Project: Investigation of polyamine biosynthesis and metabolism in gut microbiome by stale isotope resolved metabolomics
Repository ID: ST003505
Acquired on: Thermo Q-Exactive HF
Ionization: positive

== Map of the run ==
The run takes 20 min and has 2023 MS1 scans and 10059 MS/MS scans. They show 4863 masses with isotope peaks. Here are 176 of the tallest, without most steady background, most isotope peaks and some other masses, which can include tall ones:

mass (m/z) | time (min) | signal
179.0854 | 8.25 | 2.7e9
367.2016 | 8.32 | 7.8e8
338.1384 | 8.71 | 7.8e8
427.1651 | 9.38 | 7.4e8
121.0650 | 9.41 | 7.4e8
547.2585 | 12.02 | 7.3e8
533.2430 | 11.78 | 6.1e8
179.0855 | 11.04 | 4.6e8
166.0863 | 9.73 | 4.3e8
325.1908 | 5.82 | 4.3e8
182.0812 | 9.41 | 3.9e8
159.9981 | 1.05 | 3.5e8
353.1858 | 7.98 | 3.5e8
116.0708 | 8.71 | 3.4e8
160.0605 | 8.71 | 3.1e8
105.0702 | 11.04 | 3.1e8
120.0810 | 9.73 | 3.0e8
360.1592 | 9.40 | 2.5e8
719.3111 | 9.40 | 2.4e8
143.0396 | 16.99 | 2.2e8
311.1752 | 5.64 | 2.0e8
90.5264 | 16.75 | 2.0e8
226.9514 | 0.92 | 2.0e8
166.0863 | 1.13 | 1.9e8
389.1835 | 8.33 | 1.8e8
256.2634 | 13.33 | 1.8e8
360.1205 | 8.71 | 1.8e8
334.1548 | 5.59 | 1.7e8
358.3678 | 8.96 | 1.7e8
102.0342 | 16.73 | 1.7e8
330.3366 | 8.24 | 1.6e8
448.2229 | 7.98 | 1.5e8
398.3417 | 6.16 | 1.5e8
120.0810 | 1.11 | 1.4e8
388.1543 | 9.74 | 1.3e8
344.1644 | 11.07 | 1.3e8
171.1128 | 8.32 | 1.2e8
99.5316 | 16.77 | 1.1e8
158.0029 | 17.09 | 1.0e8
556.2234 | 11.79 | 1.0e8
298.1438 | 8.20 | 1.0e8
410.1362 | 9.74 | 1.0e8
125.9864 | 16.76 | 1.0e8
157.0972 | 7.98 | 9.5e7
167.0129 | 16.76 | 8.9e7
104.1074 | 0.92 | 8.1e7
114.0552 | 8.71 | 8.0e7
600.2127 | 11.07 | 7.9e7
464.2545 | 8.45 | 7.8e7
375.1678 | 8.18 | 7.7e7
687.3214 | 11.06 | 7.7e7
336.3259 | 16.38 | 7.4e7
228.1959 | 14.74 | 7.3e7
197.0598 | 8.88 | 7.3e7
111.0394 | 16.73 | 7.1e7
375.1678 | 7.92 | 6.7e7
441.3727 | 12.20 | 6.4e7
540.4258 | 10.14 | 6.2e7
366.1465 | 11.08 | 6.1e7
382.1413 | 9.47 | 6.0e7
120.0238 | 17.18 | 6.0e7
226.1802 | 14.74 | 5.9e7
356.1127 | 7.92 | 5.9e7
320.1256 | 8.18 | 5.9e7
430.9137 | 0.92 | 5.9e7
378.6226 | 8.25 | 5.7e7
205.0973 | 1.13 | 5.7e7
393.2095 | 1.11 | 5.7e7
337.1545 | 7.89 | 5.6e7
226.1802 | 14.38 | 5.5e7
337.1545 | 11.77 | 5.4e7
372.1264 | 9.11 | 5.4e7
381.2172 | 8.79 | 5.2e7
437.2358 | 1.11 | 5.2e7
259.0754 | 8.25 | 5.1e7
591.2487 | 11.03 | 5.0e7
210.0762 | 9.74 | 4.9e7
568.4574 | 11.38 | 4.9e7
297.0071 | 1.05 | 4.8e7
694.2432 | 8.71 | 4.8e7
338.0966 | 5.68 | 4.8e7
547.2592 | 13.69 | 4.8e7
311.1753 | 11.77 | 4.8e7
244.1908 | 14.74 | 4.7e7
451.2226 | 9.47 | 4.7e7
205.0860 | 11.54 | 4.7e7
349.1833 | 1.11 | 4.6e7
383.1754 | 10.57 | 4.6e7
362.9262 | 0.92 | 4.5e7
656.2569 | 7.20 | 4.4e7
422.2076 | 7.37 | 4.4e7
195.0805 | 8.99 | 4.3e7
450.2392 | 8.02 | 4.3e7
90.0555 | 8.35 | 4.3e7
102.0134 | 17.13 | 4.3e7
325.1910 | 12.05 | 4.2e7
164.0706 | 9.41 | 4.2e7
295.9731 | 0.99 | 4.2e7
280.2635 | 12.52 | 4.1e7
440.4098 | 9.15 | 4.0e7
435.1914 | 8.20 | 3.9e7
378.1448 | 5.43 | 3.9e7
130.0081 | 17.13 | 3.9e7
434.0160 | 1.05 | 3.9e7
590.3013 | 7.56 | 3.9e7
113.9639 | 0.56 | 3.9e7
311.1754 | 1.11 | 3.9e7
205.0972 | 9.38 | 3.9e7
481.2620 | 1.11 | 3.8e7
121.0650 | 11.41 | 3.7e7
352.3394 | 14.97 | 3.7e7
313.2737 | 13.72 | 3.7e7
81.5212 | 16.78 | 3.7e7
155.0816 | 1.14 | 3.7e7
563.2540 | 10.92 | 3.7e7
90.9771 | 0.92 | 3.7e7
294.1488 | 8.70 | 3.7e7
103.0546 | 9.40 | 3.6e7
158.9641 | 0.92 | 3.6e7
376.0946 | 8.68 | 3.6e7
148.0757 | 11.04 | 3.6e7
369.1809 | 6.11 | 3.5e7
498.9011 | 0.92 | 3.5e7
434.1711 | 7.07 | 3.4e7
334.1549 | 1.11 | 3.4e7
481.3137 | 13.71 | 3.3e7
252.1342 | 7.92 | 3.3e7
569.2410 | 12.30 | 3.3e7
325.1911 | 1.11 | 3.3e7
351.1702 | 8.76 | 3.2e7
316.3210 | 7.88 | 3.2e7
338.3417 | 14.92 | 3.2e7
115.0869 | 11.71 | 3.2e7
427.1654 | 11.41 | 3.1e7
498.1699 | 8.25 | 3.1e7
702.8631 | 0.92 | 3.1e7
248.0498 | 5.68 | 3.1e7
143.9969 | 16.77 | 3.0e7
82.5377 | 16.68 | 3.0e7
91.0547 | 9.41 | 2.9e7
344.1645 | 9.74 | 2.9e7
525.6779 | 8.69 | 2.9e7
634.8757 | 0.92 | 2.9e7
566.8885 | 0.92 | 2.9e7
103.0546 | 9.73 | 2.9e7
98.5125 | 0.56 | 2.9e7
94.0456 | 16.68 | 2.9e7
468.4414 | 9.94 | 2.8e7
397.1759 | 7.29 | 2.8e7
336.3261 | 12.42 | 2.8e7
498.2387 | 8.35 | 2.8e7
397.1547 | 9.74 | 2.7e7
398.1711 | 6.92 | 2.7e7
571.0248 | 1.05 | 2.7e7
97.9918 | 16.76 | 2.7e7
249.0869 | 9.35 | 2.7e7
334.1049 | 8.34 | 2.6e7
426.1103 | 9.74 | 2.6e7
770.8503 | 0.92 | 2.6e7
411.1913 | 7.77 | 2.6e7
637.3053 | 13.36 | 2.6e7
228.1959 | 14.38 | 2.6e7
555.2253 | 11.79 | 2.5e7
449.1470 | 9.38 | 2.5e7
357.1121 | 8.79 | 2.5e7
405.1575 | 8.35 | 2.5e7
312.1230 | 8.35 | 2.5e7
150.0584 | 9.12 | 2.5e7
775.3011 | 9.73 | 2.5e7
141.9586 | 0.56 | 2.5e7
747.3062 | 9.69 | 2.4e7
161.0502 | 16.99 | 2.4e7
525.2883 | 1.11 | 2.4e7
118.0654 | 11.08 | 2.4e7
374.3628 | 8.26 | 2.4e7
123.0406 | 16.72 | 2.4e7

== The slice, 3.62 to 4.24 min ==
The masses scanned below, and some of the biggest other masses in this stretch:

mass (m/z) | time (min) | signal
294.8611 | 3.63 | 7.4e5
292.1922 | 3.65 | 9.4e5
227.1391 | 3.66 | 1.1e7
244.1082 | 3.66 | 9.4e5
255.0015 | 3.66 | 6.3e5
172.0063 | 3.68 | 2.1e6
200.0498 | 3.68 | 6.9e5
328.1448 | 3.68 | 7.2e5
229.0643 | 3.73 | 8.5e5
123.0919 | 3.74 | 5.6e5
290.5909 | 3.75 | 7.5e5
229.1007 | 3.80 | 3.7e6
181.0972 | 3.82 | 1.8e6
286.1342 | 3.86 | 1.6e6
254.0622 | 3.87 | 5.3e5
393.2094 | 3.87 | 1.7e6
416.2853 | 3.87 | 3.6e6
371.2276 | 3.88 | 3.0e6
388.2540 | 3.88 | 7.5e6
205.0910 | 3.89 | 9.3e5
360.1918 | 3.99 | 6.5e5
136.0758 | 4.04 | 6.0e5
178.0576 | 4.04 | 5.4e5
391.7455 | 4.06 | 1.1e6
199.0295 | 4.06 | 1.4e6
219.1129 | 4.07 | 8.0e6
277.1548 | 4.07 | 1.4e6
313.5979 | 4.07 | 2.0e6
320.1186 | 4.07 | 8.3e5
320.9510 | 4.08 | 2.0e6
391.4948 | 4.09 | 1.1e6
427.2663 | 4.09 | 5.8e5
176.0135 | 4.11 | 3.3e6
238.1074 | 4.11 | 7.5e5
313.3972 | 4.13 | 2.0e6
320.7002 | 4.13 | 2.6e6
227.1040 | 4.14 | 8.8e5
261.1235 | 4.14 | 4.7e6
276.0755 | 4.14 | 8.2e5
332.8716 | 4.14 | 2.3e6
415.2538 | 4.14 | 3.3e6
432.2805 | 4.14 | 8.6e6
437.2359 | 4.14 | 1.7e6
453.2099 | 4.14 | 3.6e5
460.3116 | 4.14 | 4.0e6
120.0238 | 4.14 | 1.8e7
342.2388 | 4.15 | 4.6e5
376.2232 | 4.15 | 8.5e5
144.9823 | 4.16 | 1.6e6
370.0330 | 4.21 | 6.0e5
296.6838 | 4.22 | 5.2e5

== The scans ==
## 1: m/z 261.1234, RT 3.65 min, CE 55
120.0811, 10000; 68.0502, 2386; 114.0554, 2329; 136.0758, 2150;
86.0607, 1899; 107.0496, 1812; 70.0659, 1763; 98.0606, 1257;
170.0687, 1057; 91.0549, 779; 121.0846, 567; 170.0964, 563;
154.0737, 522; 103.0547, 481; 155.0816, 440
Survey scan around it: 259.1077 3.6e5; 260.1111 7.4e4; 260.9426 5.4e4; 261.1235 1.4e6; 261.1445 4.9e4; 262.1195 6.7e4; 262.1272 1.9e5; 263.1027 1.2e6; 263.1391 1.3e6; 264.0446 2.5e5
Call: Ion C14H17N2O3+, likely [M+H]+ of C14H16N2O3; structure open. Likely class: Carboxylic acids and derivatives.
Peak formulas, by exact mass: 68.0502: C4H6N+ (C10H11NO3 lost); 70.0659: C4H8N+ (C10H9NO3 lost); 86.0607: C4H8NO+ (C10H9NO2 lost); 91.0549: C7H7+ (C7H10N2O3 lost); 98.0606: C5H8NO+ (C9H9NO2 lost); 103.0547: C8H7+ (C6H10N2O3 lost); 107.0496: C7H7O+ (C7H10N2O2 lost); 114.0554: C5H8NO2+ (C9H9NO lost); 120.0811: C8H10N+ (C6H7NO3 lost); 136.0758: C8H10NO+ (C6H7NO2 lost); 155.0816: C7H11N2O2+ (C7H6O lost); 170.0687: C7H10N2O3+•; 170.0964: C12H12N+ (C2H5NO3 lost)

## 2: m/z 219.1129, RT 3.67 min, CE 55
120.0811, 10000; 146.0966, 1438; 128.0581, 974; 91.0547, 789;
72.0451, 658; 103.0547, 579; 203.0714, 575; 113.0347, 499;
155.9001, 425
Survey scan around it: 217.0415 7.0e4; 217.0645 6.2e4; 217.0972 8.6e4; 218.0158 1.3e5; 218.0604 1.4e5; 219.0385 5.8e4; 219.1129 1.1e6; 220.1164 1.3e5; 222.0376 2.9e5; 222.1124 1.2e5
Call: Ion C12H15N2O2+, likely [M+H]+ of C12H14N2O2; structure open.
Peak formulas, by exact mass: 72.0451: C3H6NO+ (C9H9NO lost); 91.0547: C7H7+ (C5H8N2O2 lost); 103.0547: C8H7+ (C4H8N2O2 lost); 113.0347: C4H5N2O2+ (C8H10 lost); 120.0811: C8H10N+ (C4H5NO2 lost); 146.0966: C10H12N+ (C2H3NO2 lost)
Structure candidates for C12H14N2O2 [M+H]+, most likely first: Cyclo(L-Phe-Ala), CC1NC(=O)C(Cc2ccccc2)NC1=O (45%); something else (55%)

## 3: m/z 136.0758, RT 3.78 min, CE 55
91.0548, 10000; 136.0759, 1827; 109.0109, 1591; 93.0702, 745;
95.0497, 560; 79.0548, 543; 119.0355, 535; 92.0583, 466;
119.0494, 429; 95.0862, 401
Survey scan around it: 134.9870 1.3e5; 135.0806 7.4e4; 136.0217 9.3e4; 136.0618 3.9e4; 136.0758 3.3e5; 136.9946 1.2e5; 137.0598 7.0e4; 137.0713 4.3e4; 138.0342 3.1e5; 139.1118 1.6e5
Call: Comes out with scan 1, whose fragments include this mass, so it may be a piece formed before the scan. From this scan alone: The ion is C8H10NO+.
Peak formulas, by exact mass: 79.0548: C6H7+ (C2H3NO lost); 91.0548: C7H7+ (CH3NO lost); 93.0702: C7H9+ (HNCO lost); 95.0497: C6H7O+ (C2H3N lost); 119.0494: C8H7O+ (NH3 lost); 136.0759: precursor

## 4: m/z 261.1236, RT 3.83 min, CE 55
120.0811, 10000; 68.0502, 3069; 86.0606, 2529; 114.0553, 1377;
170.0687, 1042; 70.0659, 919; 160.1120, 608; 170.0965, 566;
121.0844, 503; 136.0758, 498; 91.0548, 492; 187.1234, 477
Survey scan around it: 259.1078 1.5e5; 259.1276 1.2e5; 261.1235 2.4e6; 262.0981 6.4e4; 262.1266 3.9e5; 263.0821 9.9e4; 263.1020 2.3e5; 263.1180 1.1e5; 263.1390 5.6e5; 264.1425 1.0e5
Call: Ion C14H17N2O3+, likely [M+H]+ of C14H16N2O3; structure open.
Peak formulas, by exact mass: 68.0502: C4H6N+ (C10H11NO3 lost); 70.0659: C4H8N+ (C10H9NO3 lost); 86.0606: C4H8NO+ (C10H9NO2 lost); 91.0548: C7H7+ (C7H10N2O3 lost); 114.0553: C5H8NO2+ (C9H9NO lost); 120.0811: C8H10N+ (C6H7NO3 lost); 136.0758: C8H10NO+ (C6H7NO2 lost); 160.1120: C11H14N+ (C3H3NO3 lost); 170.0687: C7H10N2O3+•; 170.0965: C12H12N+ (C2H5NO3 lost); 187.1234: C12H15N2+ (C2H2O3 lost)

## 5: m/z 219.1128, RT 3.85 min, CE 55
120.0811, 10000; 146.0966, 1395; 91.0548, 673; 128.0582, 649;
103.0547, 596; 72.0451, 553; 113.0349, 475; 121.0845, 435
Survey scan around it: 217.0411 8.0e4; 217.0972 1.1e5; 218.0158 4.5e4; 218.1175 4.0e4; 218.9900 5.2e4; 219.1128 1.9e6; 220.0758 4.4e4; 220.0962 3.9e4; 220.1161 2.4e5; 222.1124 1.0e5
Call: Ion C12H15N2O2+, likely [M+H]+ of C12H14N2O2; structure open.
Peak formulas, by exact mass: 72.0451: C3H6NO+ (C9H9NO lost); 91.0548: C7H7+ (C5H8N2O2 lost); 103.0547: C8H7+ (C4H8N2O2 lost); 113.0349: C4H5N2O2+ (C8H10 lost); 120.0811: C8H10N+ (C4H5NO2 lost); 146.0966: C10H12N+ (C2H3NO2 lost)
Structure candidates for C12H14N2O2 [M+H]+, most likely first: Cyclo(L-Phe-Ala), CC1NC(=O)C(Cc2ccccc2)NC1=O (45%); something else (55%)

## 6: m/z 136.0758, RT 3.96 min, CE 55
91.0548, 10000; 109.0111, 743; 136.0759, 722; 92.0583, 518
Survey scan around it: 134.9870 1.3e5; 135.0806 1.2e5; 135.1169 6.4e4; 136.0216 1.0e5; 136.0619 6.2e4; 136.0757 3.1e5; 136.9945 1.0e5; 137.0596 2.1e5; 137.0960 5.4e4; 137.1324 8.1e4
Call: This mass peaks at the same time as that of scan 1, whose fragments include this mass, so it may be a piece broken off in the ion source. Without that clue: The ion is C8H10NO+.
Peak formulas, by exact mass: 91.0548: C7H7+ (CH3NO lost); 136.0759: precursor

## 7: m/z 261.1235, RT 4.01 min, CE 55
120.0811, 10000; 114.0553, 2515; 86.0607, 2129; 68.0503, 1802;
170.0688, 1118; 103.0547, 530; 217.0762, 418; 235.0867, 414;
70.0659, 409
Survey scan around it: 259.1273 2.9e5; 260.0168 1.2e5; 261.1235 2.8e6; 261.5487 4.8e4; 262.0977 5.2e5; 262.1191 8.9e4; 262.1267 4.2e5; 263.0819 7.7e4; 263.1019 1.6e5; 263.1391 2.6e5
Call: Level 3: C14H16N2O3 | [M+H]+ | cyclo(Phe-4-Hyp) or isomer | O=C1NC(Cc2ccccc2)C(=O)N2CC(O)CC12. (Organic acids and derivatives / Carboxylic acids and derivatives).
Peak formulas, by exact mass: 68.0503: C4H6N+ (C10H11NO3 lost); 70.0659: C4H8N+ (C10H9NO3 lost); 86.0607: C4H8NO+ (C10H9NO2 lost); 103.0547: C8H7+ (C6H10N2O3 lost); 114.0553: C5H8NO2+ (C9H9NO lost); 120.0811: C8H10N+ (C6H7NO3 lost)

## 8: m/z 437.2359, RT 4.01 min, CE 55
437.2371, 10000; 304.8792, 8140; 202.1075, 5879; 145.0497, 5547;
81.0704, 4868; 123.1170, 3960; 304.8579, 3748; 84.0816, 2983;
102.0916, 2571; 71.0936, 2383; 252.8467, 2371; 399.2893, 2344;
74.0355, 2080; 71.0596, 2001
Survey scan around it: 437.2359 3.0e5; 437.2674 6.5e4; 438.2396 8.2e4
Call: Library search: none. No confident formula. Low-mass fragments fit 123.1170 C9H15+, 102.0916 C5H12NO+, 81.0704 C6H9+.

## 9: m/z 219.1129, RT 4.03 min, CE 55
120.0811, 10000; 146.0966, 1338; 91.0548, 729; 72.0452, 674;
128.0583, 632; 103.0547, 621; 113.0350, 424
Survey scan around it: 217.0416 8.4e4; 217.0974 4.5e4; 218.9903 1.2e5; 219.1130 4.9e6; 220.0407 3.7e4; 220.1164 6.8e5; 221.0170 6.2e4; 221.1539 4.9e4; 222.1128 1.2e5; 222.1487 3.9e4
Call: Ion C12H15N2O2+, likely [M+H]+ of C12H14N2O2; structure open. Likely class: Carboxylic acids and derivatives.
Peak formulas, by exact mass: 72.0452: C3H6NO+ (C9H9NO lost); 91.0548: C7H7+ (C5H8N2O2 lost); 103.0547: C8H7+ (C4H8N2O2 lost); 113.0350: C4H5N2O2+ (C8H10 lost); 120.0811: C8H10N+ (C4H5NO2 lost); 146.0966: C10H12N+ (C2H3NO2 lost)
Structure candidates for C12H14N2O2 [M+H]+, most likely first: Cyclo(L-Phe-Ala), CC1NC(=O)C(Cc2ccccc2)NC1=O (45%); something else (55%)

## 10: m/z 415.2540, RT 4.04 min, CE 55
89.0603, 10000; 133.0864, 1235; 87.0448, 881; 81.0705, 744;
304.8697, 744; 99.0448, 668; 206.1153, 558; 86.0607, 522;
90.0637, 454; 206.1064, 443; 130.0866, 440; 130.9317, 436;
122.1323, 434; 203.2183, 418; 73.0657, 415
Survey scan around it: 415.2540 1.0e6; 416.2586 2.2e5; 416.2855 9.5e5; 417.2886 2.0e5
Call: Likely Nonaethylene glycol, OCCOCCOCCOCCOCCOCCOCCOCCOCCO (C18H38O10, [M+H]+).
Peak formulas, by exact mass: 73.0657: C4H9O+; 81.0705: C6H9+; 87.0448: C4H7O2+; 89.0603: C4H9O2+ (*CCOCCO); 99.0448: C5H7O2+; 133.0864: C6H13O3+ (*CCOCCOCCO)
Structure candidates for C18H38O10 [M+H]+, most likely first: Nonaethylene glycol, OCCOCCOCCOCCOCCOCCOCCOCCOCCO (77%); something else (23%)

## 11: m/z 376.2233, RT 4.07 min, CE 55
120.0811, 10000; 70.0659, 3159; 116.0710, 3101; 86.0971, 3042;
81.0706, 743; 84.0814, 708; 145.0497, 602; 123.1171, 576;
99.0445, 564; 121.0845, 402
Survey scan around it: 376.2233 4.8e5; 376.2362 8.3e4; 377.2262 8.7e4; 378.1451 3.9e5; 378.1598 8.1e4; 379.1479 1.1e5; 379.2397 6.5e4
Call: Ion C20H30N3O4+, likely [M+H]+ of C20H29N3O4; structure open.
Peak formulas, by exact mass: 70.0659: C4H8N+; 81.0706: C6H9+; 84.0814: C5H10N+; 86.0971: C5H12N+; 99.0445: C5H7O2+; 116.0710: C5H10NO2+; 120.0811: C8H10N+; 123.1171: C9H15+; 145.0497: C6H9O4+

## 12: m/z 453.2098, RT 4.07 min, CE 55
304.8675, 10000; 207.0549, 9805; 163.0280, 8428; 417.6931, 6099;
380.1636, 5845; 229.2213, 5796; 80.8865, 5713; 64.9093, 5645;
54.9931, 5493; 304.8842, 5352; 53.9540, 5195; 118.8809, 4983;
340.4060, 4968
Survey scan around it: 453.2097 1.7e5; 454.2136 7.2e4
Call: Appears at about the same time as scan 10, and together they fit one molecule, C18H38O10, as [M+H]+ there and [M+K]+ here. That would make the ion C18H38KO10+.

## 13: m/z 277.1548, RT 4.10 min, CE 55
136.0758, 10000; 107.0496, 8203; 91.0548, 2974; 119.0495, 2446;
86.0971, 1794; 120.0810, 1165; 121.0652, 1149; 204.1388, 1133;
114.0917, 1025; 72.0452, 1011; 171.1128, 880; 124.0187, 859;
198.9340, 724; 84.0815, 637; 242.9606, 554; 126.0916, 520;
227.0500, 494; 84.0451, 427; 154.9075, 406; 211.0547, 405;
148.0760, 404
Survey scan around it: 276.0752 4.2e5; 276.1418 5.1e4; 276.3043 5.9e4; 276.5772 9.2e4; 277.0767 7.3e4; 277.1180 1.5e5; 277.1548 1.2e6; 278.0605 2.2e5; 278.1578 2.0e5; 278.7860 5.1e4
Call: [M+H]+ of C15H20N2O3. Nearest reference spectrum Cyclo(Tyr-Leu), CC(C)CC1NC(=O)C(Cc2ccc(O)cc2)NC1=O; the fit is partial, so an isomer is as likely.
Peak formulas, by exact mass: 72.0452: C3H6NO+; 84.0815: C5H10N+ (C10H11NO3 lost); 86.0971: C5H12N+ (C10H9NO3 lost); 91.0548: C7H7+ (C8H14N2O3 lost); 107.0496: C7H7O+ (C8H14N2O2 lost); 114.0917: C6H12NO+ (C9H9NO2 lost); 119.0495: C8H7O+ (C7H14N2O2 lost); 121.0652: C8H9O+ (C7H12N2O2 lost); 126.0916: C7H12NO+ (C8H9NO2 lost); 136.0758: C8H10NO+ (C7H11NO2 lost); 148.0760: C9H10NO+ (C6H11NO2 lost); 171.1128: C8H15N2O2+ (C7H6O lost); 204.1388: C13H18NO+ (C2H3NO2 lost)

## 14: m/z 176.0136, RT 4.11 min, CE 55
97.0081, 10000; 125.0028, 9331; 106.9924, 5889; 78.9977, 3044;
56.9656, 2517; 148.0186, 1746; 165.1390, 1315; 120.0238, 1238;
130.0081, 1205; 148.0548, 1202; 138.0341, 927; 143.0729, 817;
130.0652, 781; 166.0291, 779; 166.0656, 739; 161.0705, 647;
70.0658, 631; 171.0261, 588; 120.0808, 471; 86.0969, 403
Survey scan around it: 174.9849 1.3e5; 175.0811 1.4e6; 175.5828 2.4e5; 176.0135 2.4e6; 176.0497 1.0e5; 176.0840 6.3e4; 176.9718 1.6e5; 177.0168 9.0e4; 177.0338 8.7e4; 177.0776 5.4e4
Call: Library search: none. No confident formula. Losses from the precursor: CO to 148.0186, CH2O2 to 130.0081.

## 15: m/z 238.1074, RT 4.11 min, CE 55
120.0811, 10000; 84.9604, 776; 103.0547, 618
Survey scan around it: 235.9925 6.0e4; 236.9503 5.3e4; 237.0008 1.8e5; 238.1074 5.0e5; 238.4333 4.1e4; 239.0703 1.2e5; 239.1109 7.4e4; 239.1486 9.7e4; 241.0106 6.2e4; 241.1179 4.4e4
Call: Ion C12H16NO4+, likely [M+H]+ of C12H15NO4; structure open. A better scan would help confirm this.
Peak formulas, by exact mass: 103.0547: C8H7+ (C4H9NO4 lost); 120.0811: C8H10N+ (C4H6O4 lost)

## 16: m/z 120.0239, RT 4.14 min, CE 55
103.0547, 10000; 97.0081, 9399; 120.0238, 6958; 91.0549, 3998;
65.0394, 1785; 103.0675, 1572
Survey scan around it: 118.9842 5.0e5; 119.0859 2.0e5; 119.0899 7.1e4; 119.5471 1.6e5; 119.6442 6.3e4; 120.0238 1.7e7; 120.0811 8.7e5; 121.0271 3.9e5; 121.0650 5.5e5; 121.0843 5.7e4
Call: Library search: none. No confident formula.

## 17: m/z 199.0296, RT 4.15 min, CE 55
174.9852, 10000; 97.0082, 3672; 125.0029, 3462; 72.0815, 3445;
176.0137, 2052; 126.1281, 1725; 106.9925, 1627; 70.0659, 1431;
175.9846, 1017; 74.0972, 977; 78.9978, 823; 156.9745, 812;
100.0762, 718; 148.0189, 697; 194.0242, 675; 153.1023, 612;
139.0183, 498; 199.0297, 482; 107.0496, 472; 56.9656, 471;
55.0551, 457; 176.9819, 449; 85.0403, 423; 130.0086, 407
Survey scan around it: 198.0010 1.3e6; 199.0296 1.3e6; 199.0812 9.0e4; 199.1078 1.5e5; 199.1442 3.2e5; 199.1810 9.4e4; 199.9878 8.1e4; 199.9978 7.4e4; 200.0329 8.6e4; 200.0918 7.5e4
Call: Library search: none. No confident formula.

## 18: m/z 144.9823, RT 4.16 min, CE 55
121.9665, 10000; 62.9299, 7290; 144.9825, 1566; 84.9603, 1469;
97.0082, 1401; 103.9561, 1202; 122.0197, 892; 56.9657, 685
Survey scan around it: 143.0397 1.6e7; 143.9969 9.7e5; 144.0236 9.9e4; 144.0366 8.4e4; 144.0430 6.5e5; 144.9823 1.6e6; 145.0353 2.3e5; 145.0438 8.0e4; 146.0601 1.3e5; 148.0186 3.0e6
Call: Likely inorganic or metal-containing ion.

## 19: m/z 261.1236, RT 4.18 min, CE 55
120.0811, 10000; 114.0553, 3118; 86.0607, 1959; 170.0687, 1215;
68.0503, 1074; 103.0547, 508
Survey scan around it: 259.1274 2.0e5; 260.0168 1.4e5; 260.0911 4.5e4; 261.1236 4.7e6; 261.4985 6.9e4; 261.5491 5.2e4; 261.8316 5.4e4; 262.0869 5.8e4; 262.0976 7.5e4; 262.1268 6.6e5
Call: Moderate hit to cyclo(Phe-4-Hyp), O=C1NC(Cc2ccccc2)C(=O)N2CC(O)CC12; C14H16N2O3 as [M+H]+. The formula is firmer than the structure. Ambiguous: cyclo(-L-Phe-D-6-Hyp) (O=C1C(Cc2ccccc2)NC(=O)C2(O)CCCN12) fits too. (Organic acids and derivatives > Carboxylic acids and derivatives).
Peak formulas, by exact mass: 103.0547: C8H7+ (C6H10N2O3 lost); 114.0553: C5H8NO2+ (C9H9NO lost); 120.0811: C8H10N+ (C6H7NO3 lost); 170.0687: C7H10N2O3+•

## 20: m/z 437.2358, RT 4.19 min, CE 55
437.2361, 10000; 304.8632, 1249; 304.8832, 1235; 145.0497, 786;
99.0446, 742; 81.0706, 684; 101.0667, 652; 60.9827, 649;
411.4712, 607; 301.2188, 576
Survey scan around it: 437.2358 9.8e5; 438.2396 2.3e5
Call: Comes out with scan 10, and together they fit one molecule, C18H38O10, as [M+H]+ there and [M+Na]+ here. So this ion is probably C18H38NaO10+.

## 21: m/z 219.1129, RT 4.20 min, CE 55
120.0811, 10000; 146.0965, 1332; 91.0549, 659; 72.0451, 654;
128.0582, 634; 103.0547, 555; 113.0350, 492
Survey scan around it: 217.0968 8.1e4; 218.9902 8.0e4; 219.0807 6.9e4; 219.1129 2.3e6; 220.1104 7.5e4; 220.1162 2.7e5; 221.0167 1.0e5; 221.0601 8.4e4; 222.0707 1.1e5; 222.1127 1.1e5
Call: Ion C12H15N2O2+, likely [M+H]+ of C12H14N2O2; structure open. Likely class: Carboxylic acids and derivatives.
Peak formulas, by exact mass: 72.0451: C3H6NO+ (C9H9NO lost); 91.0549: C7H7+ (C5H8N2O2 lost); 103.0547: C8H7+ (C4H8N2O2 lost); 113.0350: C4H5N2O2+ (C8H10 lost); 120.0811: C8H10N+ (C4H5NO2 lost); 146.0965: C10H12N+ (C2H3NO2 lost)
Structure candidates for C12H14N2O2 [M+H]+, most likely first: Cyclo(L-Phe-Ala), CC1NC(=O)C(Cc2ccccc2)NC1=O (45%); something else (55%)

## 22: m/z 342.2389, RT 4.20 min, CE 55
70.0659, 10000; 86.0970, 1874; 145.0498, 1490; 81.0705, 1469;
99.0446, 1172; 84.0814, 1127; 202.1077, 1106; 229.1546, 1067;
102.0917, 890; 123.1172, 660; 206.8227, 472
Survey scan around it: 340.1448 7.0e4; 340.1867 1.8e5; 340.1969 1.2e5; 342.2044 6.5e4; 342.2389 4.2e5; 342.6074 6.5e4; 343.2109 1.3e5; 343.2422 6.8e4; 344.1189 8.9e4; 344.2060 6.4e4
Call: Ion C17H32N3O4+, likely [M+H]+ of C17H31N3O4; structure open.
Peak formulas, by exact mass: 70.0659: C4H8N+; 81.0705: C6H9+; 84.0814: C5H10N+; 86.0970: C5H12N+; 99.0446: C5H7O2+; 102.0917: C5H12NO+; 123.1172: C9H15+; 145.0498: C6H9O4+ (C11H23N3 lost); 202.1077: C9H16NO4+ (C8H16N2 lost); 229.1546: C11H21N2O3+ (C6H11NO lost)

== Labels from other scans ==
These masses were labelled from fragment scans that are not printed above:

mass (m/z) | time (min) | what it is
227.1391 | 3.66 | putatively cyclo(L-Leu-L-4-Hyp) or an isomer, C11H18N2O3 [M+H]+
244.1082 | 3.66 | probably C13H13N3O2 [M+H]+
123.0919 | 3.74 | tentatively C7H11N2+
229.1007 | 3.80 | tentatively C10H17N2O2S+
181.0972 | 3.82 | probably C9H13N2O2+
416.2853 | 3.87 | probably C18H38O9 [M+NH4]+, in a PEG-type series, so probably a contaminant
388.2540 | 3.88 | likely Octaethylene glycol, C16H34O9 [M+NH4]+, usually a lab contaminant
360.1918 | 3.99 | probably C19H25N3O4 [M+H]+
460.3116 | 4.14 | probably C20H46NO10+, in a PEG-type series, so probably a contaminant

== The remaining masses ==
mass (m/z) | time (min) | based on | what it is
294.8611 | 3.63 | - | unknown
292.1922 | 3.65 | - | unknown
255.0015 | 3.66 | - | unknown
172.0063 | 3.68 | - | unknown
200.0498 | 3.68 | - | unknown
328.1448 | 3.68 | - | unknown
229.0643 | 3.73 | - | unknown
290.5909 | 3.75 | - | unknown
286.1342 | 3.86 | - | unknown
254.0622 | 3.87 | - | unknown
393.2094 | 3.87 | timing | probably [M+Na]+ of the molecule that gives 388.2540 (likely Octaethylene glycol), usually a lab contaminant
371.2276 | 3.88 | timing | probably [M+H]+ of the molecule that gives 388.2540 (likely Octaethylene glycol), usually a lab contaminant
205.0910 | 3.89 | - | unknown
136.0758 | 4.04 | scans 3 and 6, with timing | C8H10NO+, probably an in-source fragment of the molecule that gives 261.1235 (tentatively cyclo(Phe-4-Hyp) or an isomer)
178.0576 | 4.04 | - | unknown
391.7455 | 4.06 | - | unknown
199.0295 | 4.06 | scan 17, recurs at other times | unknown (perhaps background, or a peak's tail)
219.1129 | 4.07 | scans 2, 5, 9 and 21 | probably C12H14N2O2 [M+H]+
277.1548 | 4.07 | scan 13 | tentatively Cyclo(Tyr-Leu) or an isomer, C15H20N2O3 [M+H]+
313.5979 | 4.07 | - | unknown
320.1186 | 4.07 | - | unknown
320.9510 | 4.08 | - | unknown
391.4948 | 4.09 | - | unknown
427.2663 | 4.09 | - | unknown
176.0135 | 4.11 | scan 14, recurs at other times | unknown (perhaps background, or a peak's tail)
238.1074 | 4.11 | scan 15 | probably C12H15NO4 [M+H]+
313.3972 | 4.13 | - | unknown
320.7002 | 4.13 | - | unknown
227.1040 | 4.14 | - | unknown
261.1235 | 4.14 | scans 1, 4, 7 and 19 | tentatively cyclo(Phe-4-Hyp) or an isomer, C14H16N2O3 [M+H]+
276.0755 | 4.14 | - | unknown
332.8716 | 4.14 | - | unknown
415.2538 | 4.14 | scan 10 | likely Nonaethylene glycol, C18H38O10 [M+H]+, usually a lab contaminant
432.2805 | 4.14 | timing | probably [M+NH4]+ of the molecule that gives 415.2538 (likely Nonaethylene glycol), usually a lab contaminant
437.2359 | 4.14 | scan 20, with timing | probably [M+Na]+ of the molecule that gives 415.2538 (likely Nonaethylene glycol), usually a lab contaminant
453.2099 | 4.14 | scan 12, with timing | probably [M+K]+ of the molecule that gives 415.2538 (likely Nonaethylene glycol), usually a lab contaminant
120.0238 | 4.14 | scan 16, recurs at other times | unknown (perhaps background, or a peak's tail)
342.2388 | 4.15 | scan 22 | probably C17H31N3O4 [M+H]+
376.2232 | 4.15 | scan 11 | probably C20H29N3O4 [M+H]+
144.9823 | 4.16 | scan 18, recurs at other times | probably an inorganic or metal-containing ion (perhaps background, or a peak's tail)
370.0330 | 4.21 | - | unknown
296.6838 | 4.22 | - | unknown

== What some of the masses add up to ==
- At 3.88 min, 3 masses probably come from one molecule, likely Octaethylene glycol (C16H34O9), usually a lab contaminant: 388.2540 [M+NH4]+, 371.2276 [M+H]+ and 393.2094 [M+Na]+.
- At 4.14 min, 4 masses probably come from one molecule, likely Nonaethylene glycol (C18H38O10), usually a lab contaminant: 415.2538 [M+H]+, 437.2359 [M+Na]+, 432.2805 [M+NH4]+ and 453.2099 [M+K]+.
- At 4.14 min, 2 masses probably come from one molecule, tentatively cyclo(Phe-4-Hyp) or an isomer (C14H16N2O3): 261.1235 [M+H]+ and 136.0758 fragment.